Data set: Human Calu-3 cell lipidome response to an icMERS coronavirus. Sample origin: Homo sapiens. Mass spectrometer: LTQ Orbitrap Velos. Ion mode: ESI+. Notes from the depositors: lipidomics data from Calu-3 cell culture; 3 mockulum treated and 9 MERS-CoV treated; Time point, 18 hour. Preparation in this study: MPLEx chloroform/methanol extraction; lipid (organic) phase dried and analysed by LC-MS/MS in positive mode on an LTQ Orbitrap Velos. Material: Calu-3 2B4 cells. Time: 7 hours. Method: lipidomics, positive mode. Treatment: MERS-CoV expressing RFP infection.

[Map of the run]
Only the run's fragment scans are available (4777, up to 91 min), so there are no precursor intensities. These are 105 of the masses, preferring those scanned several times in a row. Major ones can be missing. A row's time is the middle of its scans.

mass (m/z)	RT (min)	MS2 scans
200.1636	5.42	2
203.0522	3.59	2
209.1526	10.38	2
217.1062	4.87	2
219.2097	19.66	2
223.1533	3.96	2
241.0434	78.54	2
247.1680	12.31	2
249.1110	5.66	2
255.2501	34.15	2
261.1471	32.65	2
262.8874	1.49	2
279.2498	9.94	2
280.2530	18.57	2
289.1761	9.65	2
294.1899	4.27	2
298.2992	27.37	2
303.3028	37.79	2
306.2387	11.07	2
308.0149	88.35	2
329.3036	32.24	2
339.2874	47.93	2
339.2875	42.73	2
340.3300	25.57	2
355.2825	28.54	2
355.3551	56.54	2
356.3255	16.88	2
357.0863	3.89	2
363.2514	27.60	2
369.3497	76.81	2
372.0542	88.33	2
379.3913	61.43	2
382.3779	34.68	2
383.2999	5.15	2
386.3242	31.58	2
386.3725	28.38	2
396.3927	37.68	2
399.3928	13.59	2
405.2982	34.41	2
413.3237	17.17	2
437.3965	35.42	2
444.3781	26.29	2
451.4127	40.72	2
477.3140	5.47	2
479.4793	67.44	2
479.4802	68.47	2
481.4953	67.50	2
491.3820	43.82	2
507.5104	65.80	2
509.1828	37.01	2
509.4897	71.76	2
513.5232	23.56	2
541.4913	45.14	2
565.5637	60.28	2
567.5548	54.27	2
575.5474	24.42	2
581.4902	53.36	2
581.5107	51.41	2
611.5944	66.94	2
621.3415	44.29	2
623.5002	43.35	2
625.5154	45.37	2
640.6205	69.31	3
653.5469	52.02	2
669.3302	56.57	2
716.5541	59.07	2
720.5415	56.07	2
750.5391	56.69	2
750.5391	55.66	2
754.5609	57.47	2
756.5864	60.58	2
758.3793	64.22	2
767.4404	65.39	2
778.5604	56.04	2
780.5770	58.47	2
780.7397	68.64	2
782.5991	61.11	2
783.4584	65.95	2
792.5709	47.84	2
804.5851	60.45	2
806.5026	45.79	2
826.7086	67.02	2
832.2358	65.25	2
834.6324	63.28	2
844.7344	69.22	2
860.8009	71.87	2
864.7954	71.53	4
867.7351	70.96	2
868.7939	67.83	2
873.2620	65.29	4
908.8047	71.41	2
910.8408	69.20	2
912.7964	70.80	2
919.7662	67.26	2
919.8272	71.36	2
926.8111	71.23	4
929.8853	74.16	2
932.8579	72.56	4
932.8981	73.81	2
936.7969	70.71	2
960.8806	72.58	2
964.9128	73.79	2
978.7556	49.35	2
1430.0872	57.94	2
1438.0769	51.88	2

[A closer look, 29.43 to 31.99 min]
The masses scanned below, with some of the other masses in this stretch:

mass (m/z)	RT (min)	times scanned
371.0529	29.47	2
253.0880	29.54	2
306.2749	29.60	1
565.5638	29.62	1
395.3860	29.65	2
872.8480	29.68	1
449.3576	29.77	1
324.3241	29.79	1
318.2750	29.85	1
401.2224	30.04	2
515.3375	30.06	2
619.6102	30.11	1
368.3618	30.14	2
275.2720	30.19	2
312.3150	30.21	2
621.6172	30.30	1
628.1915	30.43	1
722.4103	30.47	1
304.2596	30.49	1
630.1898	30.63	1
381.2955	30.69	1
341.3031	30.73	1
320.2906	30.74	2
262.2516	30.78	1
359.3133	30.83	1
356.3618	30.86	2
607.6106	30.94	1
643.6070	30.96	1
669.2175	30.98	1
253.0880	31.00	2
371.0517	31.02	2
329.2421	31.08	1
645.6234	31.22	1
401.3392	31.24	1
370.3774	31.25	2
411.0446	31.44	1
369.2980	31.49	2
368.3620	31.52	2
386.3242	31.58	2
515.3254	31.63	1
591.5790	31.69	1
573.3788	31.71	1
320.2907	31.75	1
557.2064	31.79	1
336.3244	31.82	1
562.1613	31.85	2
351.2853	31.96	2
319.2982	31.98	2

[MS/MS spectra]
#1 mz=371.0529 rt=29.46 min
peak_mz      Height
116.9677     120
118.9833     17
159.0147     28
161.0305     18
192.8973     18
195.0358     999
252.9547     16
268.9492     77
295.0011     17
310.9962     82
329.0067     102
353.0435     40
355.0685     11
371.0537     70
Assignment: Likely metal adduct ion.

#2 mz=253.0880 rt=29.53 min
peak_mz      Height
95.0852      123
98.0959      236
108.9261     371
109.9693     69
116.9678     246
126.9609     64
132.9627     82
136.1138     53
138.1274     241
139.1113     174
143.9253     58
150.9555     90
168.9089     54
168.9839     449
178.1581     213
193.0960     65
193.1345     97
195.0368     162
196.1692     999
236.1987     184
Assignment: By mass alone: 139.1113 C9H15O+, 95.0852 C7H11+.

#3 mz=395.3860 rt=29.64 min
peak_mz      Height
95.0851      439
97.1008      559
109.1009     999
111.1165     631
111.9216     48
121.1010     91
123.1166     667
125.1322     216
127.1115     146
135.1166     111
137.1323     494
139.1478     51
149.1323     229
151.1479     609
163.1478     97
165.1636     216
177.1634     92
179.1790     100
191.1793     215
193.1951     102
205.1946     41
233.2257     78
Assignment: C26H51O2+; most likely C26H50O2 as [M+H]+. No structure assigned.
Peaks:
  205.1946 C15H25+
  193.1951 C14H25+
  191.1793 C14H23+
  179.1790 C13H23+
  177.1634 C13H21+
  165.1636 C12H21+
  163.1478 C12H19+
  151.1479 C11H19+
  149.1323 C11H17+
  139.1478 C10H19+
  137.1323 C10H17+
  135.1166 C10H15+
  127.1115 C8H15O+
  125.1322 C9H17+
  123.1166 C9H15+
  121.1010 C9H13+
  111.1165 C8H15+
  109.1009 C8H13+
  97.1008 C7H13+
  95.0851 C7H11+

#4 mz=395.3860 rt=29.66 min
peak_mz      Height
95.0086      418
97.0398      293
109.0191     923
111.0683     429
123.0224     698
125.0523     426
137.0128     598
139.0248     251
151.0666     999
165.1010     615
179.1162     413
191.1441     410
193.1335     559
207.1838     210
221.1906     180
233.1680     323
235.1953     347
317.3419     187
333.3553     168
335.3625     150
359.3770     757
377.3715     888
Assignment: Composition C26H51O2+; not identified further. A better scan would help confirm this. Much of the strong signal is not assigned to this ion.

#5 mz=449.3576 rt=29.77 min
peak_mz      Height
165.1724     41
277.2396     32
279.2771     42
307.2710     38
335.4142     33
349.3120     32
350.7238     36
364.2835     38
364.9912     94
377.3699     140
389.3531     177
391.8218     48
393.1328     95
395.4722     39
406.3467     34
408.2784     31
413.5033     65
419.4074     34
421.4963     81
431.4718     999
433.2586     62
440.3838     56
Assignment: Composition C26H50NaO4+; not identified further. Another ion of the same compound would help confirm this.

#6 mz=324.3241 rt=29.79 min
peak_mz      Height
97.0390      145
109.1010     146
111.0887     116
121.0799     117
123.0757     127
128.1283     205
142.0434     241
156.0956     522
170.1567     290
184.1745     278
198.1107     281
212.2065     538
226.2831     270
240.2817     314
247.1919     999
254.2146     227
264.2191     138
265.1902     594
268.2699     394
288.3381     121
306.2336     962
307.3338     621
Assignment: Best ion formula, uncertain: C21H42NO+. Another ion of the same compound would help confirm this. Much of the strong signal is not assigned to this ion.

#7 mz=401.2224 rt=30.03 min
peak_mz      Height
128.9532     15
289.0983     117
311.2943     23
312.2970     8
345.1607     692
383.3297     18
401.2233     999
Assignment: Losses from the precursor: C4H8 to 345.1607. Formula candidates: C14H33N4O9+ 0.12.

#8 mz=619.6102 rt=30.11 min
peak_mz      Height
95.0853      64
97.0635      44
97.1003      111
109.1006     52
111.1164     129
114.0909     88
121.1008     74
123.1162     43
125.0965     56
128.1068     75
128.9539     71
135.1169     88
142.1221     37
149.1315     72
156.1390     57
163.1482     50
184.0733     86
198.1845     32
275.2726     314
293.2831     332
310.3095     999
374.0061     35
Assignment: Composition C40H79N2O2+; not identified further.
Peaks:
  310.3095 C20H40NO+
  293.2831 C20H37O+
  275.2726 C20H35+
  163.1482 C12H19+
  156.1390 C9H18NO+
  149.1315 C11H17+
  135.1169 C10H15+
  128.1068 C7H14NO+
  125.0965 C8H13O+
  123.1162 C9H15+
  121.1008 C9H13+
  114.0909 C6H12NO+
  111.1164 C8H15+
  109.1006 C8H13+
  97.1003 C7H13+
  95.0853 C7H11+

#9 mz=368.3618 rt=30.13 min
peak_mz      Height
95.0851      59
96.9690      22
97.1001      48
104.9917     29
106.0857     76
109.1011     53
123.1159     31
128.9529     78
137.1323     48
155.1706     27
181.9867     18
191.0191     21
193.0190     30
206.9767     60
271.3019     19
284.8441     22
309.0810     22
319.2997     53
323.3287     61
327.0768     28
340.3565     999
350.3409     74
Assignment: By mass alone: 109.1011 C8H13+, 106.0857 C4H12NO2+, 95.0851 C7H11+.

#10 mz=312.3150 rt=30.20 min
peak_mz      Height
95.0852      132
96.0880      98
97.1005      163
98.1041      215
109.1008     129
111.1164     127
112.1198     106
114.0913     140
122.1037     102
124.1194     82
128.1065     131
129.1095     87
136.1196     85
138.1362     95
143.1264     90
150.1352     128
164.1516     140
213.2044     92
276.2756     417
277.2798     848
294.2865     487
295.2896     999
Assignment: Losses from the precursor: NH3 to 295.2896, H2O + NH3 to 277.2798. By mass alone: 111.1164 C8H15+, 109.1008 C8H13+, 97.1005 C7H13+, 95.0852 C7H11+.

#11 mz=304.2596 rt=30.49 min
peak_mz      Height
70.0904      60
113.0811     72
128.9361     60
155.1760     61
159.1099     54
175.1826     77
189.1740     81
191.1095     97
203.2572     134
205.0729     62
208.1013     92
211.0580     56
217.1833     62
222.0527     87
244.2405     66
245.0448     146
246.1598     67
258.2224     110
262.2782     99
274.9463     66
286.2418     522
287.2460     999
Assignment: Composition C18H35NNaO+; not identified further. Another ion of the same compound would help confirm this. Much of the strong signal is not assigned to this ion.

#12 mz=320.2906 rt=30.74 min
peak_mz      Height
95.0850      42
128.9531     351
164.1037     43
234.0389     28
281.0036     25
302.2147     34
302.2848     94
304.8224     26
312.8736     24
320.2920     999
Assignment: Best ion formula, uncertain: C19H39NNaO+. Another ion of the same compound would help confirm this.

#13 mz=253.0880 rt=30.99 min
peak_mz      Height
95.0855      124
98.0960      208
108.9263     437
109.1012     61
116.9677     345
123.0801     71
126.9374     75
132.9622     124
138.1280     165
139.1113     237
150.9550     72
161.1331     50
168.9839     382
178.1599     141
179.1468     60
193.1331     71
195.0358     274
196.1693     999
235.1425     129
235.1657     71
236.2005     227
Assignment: By mass alone: 139.1113 C9H15O+, 123.0801 C8H11O+, 109.1012 C8H13+, 95.0855 C7H11+.

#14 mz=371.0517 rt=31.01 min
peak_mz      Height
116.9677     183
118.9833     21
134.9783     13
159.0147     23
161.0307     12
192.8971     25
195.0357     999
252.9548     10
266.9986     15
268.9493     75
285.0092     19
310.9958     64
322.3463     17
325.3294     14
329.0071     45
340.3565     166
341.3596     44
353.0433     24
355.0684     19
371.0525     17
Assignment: Likely metal adduct ion. A better scan would help confirm this.

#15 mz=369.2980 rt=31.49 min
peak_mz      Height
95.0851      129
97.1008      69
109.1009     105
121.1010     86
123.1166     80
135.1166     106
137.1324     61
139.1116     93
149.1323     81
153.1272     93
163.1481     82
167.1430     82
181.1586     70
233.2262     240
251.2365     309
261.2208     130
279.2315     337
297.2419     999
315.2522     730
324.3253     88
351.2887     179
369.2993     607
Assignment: Composition C22H41O4+; not identified further.
Structure candidates, most likely first:
  1,6-dioxacyclotetracosane-7,24-dione, O=C1CCCCCCCCCCCCCCCCC(=O)OCCCCO1 as [M+H]+: 0.25
  O=C(O)CCCCCCCCCCCCCCCCC(=O)OCCCCO as [M+H-H2O]+ (in silico): 0.04
  something else: 0.71
Peaks:
  369.2993 C22H41O4+ precursor
  351.2887 C22H39O3+
  315.2522 C18H35O4+
  297.2419 C18H33O3+
  279.2315 C18H31O2+
  251.2365 C17H31O+
  233.2262 C17H29+
  181.1586 C12H21O+
  167.1430 C11H19O+
  163.1481 C12H19+
  153.1272 C10H17O+
  149.1323 C11H17+
  139.1116 C9H15O+
  137.1324 C10H17+
  135.1166 C10H15+
  123.1166 C9H15+
  121.1010 C9H13+
  109.1009 C8H13+
  97.1008 C7H13+
  95.0851 C7H11+

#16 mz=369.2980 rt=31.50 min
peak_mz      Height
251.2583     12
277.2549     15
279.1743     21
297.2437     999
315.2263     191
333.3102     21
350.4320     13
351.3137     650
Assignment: Best ion formula, uncertain: C22H41O4+. A better scan would help confirm this.

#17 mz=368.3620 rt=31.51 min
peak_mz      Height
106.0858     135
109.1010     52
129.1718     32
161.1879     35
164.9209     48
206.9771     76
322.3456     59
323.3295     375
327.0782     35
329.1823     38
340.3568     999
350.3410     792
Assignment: By mass alone: 109.1010 C8H13+, 106.0858 C4H12NO2+.

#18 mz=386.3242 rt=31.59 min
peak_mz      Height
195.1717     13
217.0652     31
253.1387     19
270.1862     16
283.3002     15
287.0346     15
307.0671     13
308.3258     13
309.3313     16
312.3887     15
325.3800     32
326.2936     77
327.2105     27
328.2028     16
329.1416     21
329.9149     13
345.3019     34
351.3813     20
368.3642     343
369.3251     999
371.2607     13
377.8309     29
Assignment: Best ion formula, uncertain: C22H44NO4+.

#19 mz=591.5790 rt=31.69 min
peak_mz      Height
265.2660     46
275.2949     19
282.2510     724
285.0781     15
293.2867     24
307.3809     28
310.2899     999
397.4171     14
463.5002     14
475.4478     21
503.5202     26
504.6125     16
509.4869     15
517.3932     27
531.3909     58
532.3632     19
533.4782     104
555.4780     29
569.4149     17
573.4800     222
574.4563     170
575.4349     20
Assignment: Best ion formula, uncertain: C38H75N2O2+. A better scan would help confirm this. Much of the strong signal is not assigned to this ion.

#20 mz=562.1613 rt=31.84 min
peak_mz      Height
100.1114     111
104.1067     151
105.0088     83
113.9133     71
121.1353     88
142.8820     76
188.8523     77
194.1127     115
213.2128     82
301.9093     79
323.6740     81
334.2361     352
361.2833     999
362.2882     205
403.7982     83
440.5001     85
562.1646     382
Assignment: By mass alone: 104.1067 C5H14NO+, 100.1114 C6H14N+. Possible markers: 104.1067 (choline).

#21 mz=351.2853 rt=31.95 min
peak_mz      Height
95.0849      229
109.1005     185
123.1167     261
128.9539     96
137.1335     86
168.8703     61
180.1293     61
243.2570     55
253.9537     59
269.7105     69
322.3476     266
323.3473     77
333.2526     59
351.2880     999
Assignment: Composition C20H40NaO3+; not identified further. Another ion of the same compound would help confirm this.

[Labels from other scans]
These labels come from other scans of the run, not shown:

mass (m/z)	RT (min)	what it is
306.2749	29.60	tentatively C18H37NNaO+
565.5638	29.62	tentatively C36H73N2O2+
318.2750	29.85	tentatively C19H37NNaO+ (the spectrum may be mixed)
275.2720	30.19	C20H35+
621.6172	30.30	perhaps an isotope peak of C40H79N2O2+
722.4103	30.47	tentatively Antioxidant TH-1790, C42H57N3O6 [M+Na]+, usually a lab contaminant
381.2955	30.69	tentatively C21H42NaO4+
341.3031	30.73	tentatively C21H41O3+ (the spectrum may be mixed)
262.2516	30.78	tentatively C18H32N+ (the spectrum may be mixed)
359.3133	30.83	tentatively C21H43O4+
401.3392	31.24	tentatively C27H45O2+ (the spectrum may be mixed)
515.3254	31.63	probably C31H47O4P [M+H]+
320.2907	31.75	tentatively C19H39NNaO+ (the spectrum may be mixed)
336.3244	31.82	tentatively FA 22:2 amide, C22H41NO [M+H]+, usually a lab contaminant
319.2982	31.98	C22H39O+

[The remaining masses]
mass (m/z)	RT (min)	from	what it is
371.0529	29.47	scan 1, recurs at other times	probably a metal adduct ion (perhaps background, or a peak's tail)
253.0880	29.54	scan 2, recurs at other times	unknown (perhaps background, or a peak's tail)
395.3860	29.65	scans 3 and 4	probably C26H50O2 [M+H]+
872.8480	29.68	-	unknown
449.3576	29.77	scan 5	probably C26H50NaO4+
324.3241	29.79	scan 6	tentatively C21H42NO+ (the spectrum may be mixed)
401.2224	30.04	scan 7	unknown
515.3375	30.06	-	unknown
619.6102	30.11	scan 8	C40H79N2O2+
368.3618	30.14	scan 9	unknown
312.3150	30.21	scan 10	unknown
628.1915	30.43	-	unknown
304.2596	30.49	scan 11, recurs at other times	probably C18H35NNaO+ (the spectrum may be mixed) (perhaps background, or a peak's tail)
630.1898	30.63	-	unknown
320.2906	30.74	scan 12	tentatively C19H39NNaO+
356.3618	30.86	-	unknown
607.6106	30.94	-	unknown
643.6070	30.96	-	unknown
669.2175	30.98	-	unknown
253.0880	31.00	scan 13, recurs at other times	unknown (perhaps background, or a peak's tail)
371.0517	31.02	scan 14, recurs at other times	probably a metal adduct ion (perhaps background, or a peak's tail)
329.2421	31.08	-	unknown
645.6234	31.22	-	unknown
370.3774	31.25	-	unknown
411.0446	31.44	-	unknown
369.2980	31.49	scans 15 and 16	C22H41O4+
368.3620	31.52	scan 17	unknown
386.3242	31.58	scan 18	tentatively C22H44NO4+
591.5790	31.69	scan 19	tentatively C38H75N2O2+ (the spectrum may be mixed)
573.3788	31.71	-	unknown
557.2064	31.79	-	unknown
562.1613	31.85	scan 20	unknown
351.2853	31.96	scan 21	probably C20H40NaO3+